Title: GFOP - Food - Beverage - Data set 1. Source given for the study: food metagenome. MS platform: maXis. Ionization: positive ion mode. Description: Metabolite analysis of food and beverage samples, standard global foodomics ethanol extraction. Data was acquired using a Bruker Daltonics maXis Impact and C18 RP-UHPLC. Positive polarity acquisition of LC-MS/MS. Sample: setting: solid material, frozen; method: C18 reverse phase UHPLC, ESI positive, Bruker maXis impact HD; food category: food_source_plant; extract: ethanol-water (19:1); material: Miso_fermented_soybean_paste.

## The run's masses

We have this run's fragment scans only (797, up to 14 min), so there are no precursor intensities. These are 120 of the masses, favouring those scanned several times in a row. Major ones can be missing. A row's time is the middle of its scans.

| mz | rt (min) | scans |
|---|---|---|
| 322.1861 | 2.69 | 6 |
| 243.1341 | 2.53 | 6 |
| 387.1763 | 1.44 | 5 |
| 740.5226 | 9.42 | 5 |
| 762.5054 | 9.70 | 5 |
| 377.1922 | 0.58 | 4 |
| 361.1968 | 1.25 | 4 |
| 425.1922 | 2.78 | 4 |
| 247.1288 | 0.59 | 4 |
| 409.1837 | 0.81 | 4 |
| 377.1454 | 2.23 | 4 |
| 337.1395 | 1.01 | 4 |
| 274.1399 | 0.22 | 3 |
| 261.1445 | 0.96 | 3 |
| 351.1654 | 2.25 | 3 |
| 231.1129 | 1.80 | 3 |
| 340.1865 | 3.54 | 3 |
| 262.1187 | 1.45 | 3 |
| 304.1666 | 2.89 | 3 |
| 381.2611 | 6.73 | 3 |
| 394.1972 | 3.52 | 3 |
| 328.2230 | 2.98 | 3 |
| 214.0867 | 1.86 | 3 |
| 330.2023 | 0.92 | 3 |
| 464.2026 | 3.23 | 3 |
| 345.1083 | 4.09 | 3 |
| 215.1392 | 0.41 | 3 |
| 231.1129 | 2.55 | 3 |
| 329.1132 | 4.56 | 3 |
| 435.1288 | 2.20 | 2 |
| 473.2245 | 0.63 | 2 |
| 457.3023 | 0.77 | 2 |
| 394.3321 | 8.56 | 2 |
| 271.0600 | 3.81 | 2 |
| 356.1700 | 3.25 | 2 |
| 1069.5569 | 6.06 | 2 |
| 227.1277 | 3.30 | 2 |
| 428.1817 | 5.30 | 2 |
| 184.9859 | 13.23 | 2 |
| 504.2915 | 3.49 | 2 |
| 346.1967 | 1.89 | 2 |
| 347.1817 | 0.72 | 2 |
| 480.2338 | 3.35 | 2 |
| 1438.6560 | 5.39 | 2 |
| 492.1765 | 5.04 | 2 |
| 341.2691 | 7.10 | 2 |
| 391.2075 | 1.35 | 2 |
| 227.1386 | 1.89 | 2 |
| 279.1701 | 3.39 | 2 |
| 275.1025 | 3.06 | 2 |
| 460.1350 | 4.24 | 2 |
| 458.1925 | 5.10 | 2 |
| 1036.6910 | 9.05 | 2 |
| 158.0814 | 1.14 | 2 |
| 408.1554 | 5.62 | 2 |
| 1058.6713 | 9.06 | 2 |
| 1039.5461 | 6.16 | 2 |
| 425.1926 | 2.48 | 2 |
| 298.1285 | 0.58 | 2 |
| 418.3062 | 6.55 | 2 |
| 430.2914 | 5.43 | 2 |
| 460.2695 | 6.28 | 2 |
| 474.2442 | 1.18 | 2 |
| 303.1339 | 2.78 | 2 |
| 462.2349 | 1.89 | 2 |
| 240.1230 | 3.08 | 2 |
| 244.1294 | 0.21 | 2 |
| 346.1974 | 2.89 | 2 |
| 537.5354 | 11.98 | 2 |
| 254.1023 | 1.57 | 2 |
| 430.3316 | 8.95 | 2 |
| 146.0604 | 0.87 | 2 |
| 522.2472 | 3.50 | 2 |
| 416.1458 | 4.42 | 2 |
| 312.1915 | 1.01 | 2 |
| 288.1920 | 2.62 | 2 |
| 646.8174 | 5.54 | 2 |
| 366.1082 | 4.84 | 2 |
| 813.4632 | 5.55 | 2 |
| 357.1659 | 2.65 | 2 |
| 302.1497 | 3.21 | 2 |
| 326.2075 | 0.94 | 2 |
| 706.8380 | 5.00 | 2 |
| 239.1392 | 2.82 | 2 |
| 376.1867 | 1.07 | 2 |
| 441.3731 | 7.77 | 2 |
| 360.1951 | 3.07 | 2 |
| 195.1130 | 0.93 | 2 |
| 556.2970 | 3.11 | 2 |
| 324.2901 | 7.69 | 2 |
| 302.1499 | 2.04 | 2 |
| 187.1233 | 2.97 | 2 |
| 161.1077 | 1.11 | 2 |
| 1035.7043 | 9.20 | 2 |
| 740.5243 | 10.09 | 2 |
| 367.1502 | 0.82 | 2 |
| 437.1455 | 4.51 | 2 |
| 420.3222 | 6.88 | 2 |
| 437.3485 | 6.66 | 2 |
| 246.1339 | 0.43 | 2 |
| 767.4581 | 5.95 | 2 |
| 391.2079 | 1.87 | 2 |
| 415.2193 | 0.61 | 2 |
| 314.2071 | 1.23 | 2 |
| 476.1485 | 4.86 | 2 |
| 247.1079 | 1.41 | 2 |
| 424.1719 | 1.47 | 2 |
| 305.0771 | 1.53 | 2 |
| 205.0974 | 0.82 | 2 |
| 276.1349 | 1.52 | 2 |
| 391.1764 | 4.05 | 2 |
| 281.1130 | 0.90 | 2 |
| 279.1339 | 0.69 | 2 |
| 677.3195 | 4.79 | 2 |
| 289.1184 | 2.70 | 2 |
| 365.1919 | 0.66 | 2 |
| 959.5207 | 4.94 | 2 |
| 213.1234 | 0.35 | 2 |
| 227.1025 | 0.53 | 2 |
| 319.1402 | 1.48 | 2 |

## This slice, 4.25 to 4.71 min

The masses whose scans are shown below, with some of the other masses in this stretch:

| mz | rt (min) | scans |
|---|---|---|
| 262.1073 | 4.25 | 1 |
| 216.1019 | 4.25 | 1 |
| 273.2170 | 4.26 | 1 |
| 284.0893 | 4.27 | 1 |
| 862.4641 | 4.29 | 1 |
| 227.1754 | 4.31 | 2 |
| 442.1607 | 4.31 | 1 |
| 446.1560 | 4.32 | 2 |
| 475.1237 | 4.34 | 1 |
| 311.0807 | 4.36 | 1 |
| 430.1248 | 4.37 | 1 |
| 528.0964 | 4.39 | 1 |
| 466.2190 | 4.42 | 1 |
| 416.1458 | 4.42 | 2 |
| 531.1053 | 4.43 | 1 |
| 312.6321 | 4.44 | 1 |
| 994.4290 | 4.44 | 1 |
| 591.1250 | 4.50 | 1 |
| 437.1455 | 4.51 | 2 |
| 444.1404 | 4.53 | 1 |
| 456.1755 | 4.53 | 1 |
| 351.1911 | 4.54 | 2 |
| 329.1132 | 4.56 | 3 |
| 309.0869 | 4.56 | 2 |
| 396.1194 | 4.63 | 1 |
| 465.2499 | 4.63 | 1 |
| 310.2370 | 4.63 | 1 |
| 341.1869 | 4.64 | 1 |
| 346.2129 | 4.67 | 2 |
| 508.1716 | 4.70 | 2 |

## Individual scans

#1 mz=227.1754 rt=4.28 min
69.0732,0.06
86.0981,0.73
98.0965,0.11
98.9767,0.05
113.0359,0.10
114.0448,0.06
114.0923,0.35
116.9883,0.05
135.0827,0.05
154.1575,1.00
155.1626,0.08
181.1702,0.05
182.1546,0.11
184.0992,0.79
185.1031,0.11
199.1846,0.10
Neutral losses: CH3NO to 182.1546. Composition C12H23N2O2+; not identified further. A better scan would help confirm this. Some main peaks are unassigned, so the spectrum may be mixed.

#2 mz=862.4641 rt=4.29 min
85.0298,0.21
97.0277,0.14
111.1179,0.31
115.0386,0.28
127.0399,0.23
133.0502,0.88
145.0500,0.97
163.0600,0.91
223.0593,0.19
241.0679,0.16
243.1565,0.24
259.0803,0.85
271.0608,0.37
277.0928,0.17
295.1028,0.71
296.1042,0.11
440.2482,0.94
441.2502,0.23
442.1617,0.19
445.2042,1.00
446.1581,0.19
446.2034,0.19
[2M+NH4]+ of C19H34O10; a weak lead is 1-Octen-3-yl primeveroside, C=CC(CCCCC)OC1OC(COC2OCC(O)C(O)C2O)C(O)C(O)C1O or something close to it. Likely class: Fatty Acyls. Another ion of the same compound would help confirm this.

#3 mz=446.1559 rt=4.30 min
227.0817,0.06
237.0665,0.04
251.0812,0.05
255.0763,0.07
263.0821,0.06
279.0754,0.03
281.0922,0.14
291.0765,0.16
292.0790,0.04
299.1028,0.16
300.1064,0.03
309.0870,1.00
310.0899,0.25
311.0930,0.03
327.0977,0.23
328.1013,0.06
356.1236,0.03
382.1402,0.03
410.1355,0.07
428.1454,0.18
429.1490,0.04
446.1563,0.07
C21H24N3O8+; most likely C21H23N3O8 as [M+H]+. No structure assigned. Likely class: Harmala alkaloids.
Candidates for C21H23N3O8 [M+H]+, with the chance of each:
  CC(O)C(NC(=O)c1cc2c([nH]c3ccccc32)c(C(=O)CC(O)C(O)CO)n1)C(=O)O (in silico) (12%)
  something else (88%)

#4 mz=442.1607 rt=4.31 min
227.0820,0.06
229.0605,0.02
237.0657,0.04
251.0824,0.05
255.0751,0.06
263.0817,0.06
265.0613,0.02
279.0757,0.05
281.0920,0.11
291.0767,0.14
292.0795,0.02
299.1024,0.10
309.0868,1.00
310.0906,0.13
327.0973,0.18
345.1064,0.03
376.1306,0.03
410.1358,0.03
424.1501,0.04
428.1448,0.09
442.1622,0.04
Fragments: 309.0868 C17H13N2O4+, 291.0767 C17H11N2O3+. C22H24N3O7+; most likely C22H23N3O7 as [M+H]+. No structure assigned. Likely class: Harmala alkaloids.
Candidates for C22H23N3O7 [M+H]+, with the chance of each:
  O=C(CC(O)C(O)CO)c1nc(C(=O)N2CCCC2C(=O)O)cc2c1[nH]c1ccccc12 (in silico) (17%)
  something else (83%)

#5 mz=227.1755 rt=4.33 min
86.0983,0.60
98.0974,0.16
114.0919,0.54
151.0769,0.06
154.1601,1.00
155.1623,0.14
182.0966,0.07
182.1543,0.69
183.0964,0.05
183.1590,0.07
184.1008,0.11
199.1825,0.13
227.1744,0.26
Assigned product ions: 182.1543 C11H20NO+, 154.1601 C10H20N+. Composition C12H23N2O2+; not identified further. Likely class: Carboxylic acids and derivatives.

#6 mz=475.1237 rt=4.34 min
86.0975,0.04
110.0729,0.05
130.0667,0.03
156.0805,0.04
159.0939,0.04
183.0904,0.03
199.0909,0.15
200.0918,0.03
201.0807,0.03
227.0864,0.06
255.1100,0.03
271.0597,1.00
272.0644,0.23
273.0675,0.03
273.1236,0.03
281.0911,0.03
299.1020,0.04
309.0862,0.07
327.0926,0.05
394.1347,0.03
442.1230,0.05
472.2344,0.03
C23H23O11+; most likely C23H22O11 as [M+H]+. No structure assigned.

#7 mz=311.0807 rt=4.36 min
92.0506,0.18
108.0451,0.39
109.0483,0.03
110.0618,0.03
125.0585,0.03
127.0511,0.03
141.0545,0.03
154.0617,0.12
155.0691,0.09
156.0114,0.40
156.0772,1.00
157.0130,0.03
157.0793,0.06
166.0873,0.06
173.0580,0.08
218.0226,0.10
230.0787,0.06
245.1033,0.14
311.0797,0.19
Likely Sulfadimethoxine, COc1cc(NS(=O)(=O)c2ccc(N)cc2)nc(OC)n1 (C12H14N4O4S, [M+H]+). Likely class: Benzene and substituted derivatives.
Candidates for C12H14N4O4S [M+H]+, with the chance of each:
  Sulfadimethoxine, COc1cc(NS(=O)(=O)c2ccc(N)cc2)nc(OC)n1 (79%)
  sulphamoprine, COc1cc(OC)nc(NS(=O)(=O)c2ccc(N)cc2)n1 (9%)
  Sulfadoxine, COc1ncnc(NS(=O)(=O)c2ccc(N)cc2)c1OC (5%)
  something else (7%)

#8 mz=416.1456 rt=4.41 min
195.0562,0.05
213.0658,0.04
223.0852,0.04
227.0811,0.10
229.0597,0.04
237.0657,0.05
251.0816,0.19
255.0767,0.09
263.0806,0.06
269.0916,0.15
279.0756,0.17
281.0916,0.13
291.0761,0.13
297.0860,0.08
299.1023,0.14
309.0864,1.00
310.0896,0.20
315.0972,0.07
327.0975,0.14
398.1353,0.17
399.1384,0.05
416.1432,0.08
Neutral losses: H2O to 398.1353. Fragments: 398.1353 C20H20N3O6+, 327.0975 C17H15N2O5+, 251.0816 C15H11N2O2+. C20H22N3O7+; most likely C20H21N3O7 as [M+H]+. No structure assigned.

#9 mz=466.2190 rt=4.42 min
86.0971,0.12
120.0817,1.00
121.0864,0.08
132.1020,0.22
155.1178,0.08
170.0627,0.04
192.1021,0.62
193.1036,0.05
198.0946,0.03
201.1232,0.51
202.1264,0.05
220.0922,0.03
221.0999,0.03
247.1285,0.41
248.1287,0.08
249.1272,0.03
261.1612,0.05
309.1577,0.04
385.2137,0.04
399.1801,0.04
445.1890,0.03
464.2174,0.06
Ion formula probably C22H32N3O8+.
Candidates for C22H31N3O8 [M+H]+, with the chance of each:
  CC(C)CC(NC(=O)C(CC(=O)O)NC(=O)C(Cc1ccccc1)NC(=O)C(C)O)C(=O)O (in silico) (11%)
  CC(C)CC(NC(=O)C(Cc1ccccc1)NC(=O)C(C)O)C(=O)NC(CC(=O)O)C(=O)O (in silico) (3%)
  something else (86%)

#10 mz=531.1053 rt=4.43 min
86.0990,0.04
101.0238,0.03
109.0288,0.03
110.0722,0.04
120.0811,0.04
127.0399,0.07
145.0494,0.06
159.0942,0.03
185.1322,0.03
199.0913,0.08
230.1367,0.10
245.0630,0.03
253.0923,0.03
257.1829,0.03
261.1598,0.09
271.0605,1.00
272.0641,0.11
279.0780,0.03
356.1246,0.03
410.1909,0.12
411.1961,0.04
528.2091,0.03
Composition C30H20NaO8+; not identified further. A better scan would help confirm this.

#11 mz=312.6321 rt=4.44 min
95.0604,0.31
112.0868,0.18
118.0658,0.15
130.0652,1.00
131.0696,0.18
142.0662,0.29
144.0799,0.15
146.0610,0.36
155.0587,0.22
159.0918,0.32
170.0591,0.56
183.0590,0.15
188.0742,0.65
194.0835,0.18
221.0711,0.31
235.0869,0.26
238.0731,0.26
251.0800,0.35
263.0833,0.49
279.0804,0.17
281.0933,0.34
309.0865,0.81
Small ions: 112.0868 C5H10N3+, 95.0604 C5H7N2+.

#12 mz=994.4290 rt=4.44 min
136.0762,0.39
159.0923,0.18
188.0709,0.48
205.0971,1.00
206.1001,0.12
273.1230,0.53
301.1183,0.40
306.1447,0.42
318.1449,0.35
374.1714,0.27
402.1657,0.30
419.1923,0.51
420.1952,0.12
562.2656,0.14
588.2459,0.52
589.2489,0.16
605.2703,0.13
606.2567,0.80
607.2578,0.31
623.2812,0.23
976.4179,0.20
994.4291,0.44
Small ions: 159.0923 C10H11N2+, 136.0762 C8H10NO+.

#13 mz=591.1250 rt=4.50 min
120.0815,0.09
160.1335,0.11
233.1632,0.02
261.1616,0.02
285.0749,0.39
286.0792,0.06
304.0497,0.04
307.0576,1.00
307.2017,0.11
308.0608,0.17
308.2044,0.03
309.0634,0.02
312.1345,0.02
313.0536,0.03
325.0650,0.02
Composition C32H24NaO10+; not identified further. Likely class: Isoflavonoids.

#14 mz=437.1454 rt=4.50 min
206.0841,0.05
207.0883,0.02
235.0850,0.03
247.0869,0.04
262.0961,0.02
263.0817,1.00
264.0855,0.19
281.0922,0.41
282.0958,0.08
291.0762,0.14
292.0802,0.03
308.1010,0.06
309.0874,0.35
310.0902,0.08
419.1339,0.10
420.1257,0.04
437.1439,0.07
C22H21N4O6+; most likely C22H20N4O6 as [M+H]+. No structure assigned.
Candidates for C22H20N4O6 [M+H]+, with the chance of each:
  NC(=O)CCC(NC(=O)c1cc2c([nH]c3ccccc32)c(-c2ccc(CO)o2)n1)C(=O)O (in silico) (22%)
  something else (78%)

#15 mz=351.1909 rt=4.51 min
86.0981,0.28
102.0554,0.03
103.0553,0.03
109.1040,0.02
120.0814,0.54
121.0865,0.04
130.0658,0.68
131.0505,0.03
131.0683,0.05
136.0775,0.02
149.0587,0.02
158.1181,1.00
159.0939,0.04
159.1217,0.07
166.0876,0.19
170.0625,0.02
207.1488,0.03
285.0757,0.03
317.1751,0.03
C18H27N2O5+; most likely C18H26N2O5 as [M+H]+. No structure assigned.
Candidates for C18H26N2O5 [M+H]+, with the chance of each:
  CCC(C)C(NC(=O)C(C)O)C(=O)NC(Cc1ccccc1)C(=O)O (in silico) (15%)
  CC(C)CC(NC(=O)C(C)O)C(=O)NC(Cc1ccccc1)C(=O)O (in silico) (3%)
  something else (82%)

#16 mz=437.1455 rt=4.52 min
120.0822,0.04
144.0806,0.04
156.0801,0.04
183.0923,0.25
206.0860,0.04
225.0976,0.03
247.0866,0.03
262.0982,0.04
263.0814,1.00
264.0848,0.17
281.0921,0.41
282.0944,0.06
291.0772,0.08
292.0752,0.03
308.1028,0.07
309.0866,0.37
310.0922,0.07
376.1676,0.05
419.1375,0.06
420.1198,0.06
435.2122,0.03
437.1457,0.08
Assigned product ions: 419.1375 C22H19N4O5+, 308.1028 C17H14N3O3+, 291.0772 C17H11N2O3+, 281.0921 C16H13N2O3+, 263.0814 C16H11N2O2+, 183.0923 C12H11N2+. C22H21N4O6+; most likely C22H20N4O6 as [M+H]+. No structure assigned.
Candidates for C22H20N4O6 [M+H]+, with the chance of each:
  NC(=O)CCC(NC(=O)c1cc2c([nH]c3ccccc32)c(-c2ccc(CO)o2)n1)C(=O)O (in silico) (22%)
  something else (78%)

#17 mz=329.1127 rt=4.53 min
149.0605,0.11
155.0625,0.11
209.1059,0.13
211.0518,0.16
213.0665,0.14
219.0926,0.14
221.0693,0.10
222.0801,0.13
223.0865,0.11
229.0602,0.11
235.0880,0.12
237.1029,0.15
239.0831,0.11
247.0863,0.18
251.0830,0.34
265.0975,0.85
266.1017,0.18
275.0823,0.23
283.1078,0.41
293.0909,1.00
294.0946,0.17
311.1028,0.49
Neutral losses: H2O to 311.1028, CH2O2 to 283.1078, 3 H2O to 275.0823, CH2O2 + H2O to 265.0975. Peaks explained: 311.1028 C17H15N2O4+, 283.1078 C16H15N2O3+, 265.0975 C16H13N2O2+. C17H17N2O5+; most likely C17H16N2O5 as [M+H]+. No structure assigned. Likely class: Harmala alkaloids.
Candidates for C17H16N2O5 [M+H]+, with the chance of each:
  O=C(O)c1cc2c([nH]c3ccccc32)c(C(=O)CCC(O)CO)n1 (in silico) (17%)
  something else (83%)

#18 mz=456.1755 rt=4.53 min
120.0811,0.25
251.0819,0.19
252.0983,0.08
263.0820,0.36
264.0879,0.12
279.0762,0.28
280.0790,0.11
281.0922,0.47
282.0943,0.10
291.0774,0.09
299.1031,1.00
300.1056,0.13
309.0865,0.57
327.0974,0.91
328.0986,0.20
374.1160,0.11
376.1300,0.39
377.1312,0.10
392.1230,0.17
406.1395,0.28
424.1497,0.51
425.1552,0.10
Neutral losses: CH4O to 424.1497. Small ions: 120.0811 C8H10N+.

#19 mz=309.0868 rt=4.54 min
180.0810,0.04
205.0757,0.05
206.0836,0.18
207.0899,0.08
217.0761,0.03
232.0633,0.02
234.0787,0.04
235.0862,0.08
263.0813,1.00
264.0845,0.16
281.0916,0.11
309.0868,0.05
Neutral losses: CO to 281.0916, CH2O2 to 263.0813. Fragments: 263.0813 C16H11N2O2+, 205.0757 C14H9N2+. Likely Flazin, O=C(O)c1cc2c([nH]c3ccccc32)c(-c2ccc(CO)o2)n1 (C17H12N2O4, [M+H]+). Likely class: Harmala alkaloids.
Candidates for C17H12N2O4 [M+H]+, with the chance of each:
  Flazin, O=C(O)c1cc2c([nH]c3ccccc32)c(-c2ccc(CO)o2)n1 (81%)
  something else (19%)

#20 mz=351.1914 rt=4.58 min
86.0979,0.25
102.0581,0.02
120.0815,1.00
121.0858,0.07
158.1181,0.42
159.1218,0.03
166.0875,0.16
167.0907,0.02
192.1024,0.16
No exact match. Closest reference: Phe-C6:0, CCCCCC(=O)NC(Cc1ccccc1)C(=O)O ([M+H]+ 264.1594), shifted by +87.0320 (+C3H5NO2). That gives C18H26N2O5 ([M+H]+). Treat the relationship as a lead only.

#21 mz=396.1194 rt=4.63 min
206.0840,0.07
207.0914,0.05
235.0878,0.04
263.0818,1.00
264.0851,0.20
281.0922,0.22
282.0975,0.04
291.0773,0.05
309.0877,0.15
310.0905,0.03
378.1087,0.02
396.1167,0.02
Fragments: 309.0877 C17H13N2O4+, 281.0922 C16H13N2O3+, 263.0818 C16H11N2O2+. C20H18N3O6+; most likely C20H17N3O6 as [M+H]+. No structure assigned.
Candidates for C20H17N3O6 [M+H]+, with the chance of each:
  O=C(NC(CO)C(=O)O)c1cc2c([nH]c3ccccc32)c(-c2ccc(CO)o2)n1 (in silico) (20%)
  something else (80%)

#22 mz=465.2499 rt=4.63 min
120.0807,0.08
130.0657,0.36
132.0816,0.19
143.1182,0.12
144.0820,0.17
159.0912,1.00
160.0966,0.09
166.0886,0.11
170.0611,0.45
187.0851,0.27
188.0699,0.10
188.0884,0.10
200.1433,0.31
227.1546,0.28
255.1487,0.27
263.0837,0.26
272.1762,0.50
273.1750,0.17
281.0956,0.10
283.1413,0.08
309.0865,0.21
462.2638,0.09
[M+H]+ of C26H32N4O4; a weak lead is CC(C)CC(NC(=O)C(N)Cc1c[nH]c2ccccc12)C(=O)NC(Cc1ccccc1)C(=O)O or something close to it.
Candidates for C26H32N4O4 [M+H]+, with the chance of each:
  CC(C)CC(NC(=O)C(N)Cc1c[nH]c2ccccc12)C(=O)NC(Cc1ccccc1)C(=O)O (30%)
  CCC(C)C(NC(=O)C(N)Cc1c[nH]c2ccccc12)C(=O)NC(Cc1ccccc1)C(=O)O (25%)
  CC(C)CC(N)C(=O)NC(Cc1c[nH]c2ccccc12)C(=O)NC(Cc1ccccc1)C(=O)O (7%)
  CCC(C)C(N)C(=O)NC(Cc1c[nH]c2ccccc12)C(=O)NC(Cc1ccccc1)C(=O)O (4%)
  something else (34%)

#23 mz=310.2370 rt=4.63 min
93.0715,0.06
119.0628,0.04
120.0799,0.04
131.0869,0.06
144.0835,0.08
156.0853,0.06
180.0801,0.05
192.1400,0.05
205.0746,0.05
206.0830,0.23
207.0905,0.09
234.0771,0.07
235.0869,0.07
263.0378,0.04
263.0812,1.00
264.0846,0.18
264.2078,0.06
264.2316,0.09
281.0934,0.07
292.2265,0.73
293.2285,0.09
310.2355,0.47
Neutral losses: H2O to 292.2265. Composition C18H32NO3+; not identified further. A better scan would help confirm this. Some main peaks are unassigned, so the spectrum may be mixed.

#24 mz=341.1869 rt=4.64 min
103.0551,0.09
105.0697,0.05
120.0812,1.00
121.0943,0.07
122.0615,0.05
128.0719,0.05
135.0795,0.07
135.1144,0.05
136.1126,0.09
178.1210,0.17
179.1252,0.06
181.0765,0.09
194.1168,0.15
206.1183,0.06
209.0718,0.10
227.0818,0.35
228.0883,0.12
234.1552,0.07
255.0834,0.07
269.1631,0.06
Small ions: 136.1126 C9H14N+, 120.0812 C8H10N+, 105.0697 C8H9+, 103.0551 C8H7+. Tentative formulas, best first: C20H25N2O3+, score 0.16.

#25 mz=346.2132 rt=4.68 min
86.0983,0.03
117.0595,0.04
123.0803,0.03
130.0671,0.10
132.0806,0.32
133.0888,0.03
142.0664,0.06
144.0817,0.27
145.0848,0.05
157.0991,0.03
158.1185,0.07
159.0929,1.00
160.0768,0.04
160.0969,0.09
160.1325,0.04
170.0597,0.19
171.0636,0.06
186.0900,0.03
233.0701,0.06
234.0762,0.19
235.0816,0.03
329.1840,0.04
Fragments: 159.0929 C10H11N2+, 132.0806 C9H10N+. [M+H]+ of C19H27N3O3; a weak lead is CCOC(=O)C(CC(C)C)NC(=O)C(N)Cc1c[nH]c2ccccc12 or something close to it. Likely class: Carboxylic acids and derivatives.

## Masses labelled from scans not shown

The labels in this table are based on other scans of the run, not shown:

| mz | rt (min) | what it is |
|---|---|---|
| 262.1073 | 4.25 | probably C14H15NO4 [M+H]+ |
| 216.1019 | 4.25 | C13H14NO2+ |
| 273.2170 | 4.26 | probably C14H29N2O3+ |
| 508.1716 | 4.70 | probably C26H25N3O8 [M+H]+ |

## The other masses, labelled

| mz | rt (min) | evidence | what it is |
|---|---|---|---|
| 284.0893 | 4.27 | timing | probably [M+Na]+ of the molecule that gives 262.1073 (C14H15NO4) |
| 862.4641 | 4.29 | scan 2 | tentatively 1-Octen-3-yl primeveroside or an isomer, C19H34O10 [2M+NH4]+ |
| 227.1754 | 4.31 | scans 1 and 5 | probably C12H23N2O2+ (the spectrum may be mixed) |
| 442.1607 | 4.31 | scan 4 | probably C22H23N3O7 [M+H]+ |
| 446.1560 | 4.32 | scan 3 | probably C21H23N3O8 [M+H]+ |
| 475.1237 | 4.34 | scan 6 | probably C23H22O11 [M+H]+ |
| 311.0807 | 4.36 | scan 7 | likely Sulfadimethoxine, C12H14N4O4S [M+H]+, often an added standard |
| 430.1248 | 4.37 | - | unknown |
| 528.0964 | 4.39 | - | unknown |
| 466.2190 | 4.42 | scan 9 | tentatively C22H32N3O8+ |
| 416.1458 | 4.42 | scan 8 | probably C20H21N3O7 [M+H]+ |
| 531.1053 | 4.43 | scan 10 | probably C30H20NaO8+ |
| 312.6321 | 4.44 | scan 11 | unknown |
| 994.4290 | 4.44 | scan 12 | unknown |
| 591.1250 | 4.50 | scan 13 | C32H24NaO10+ |
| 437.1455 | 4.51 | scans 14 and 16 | probably C22H20N4O6 [M+H]+ |
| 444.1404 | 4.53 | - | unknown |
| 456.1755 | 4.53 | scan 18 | unknown |
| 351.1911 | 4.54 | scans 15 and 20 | probably C18H26N2O5 [M+H]+ |
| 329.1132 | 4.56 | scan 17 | probably C17H16N2O5 [M+H]+ |
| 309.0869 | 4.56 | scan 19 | likely Flazin, C17H12N2O4 [M+H]+ |
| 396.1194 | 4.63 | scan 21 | probably C20H17N3O6 [M+H]+ |
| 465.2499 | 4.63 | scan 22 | tentatively CC(C)CC(NC(=O)C(N)Cc1c[nH]c2ccccc12)C(=O)NC(Cc1ccccc1)C(=O)O or an isomer, C26H32N4O4 [M+H]+ |
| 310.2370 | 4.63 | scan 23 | probably C18H32NO3+ (the spectrum may be mixed) |
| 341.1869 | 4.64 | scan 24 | unknown |
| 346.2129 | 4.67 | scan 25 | tentatively CCOC(=O)C(CC(C)C)NC(=O)C(N)Cc1c[nH]c2ccccc12 or an isomer, C19H27N3O3 [M+H]+ |

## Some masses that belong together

- At 4.25 min, 2 masses probably come from one molecule, C14H15NO4: 262.1073 [M+H]+ and 284.0893 [M+Na]+.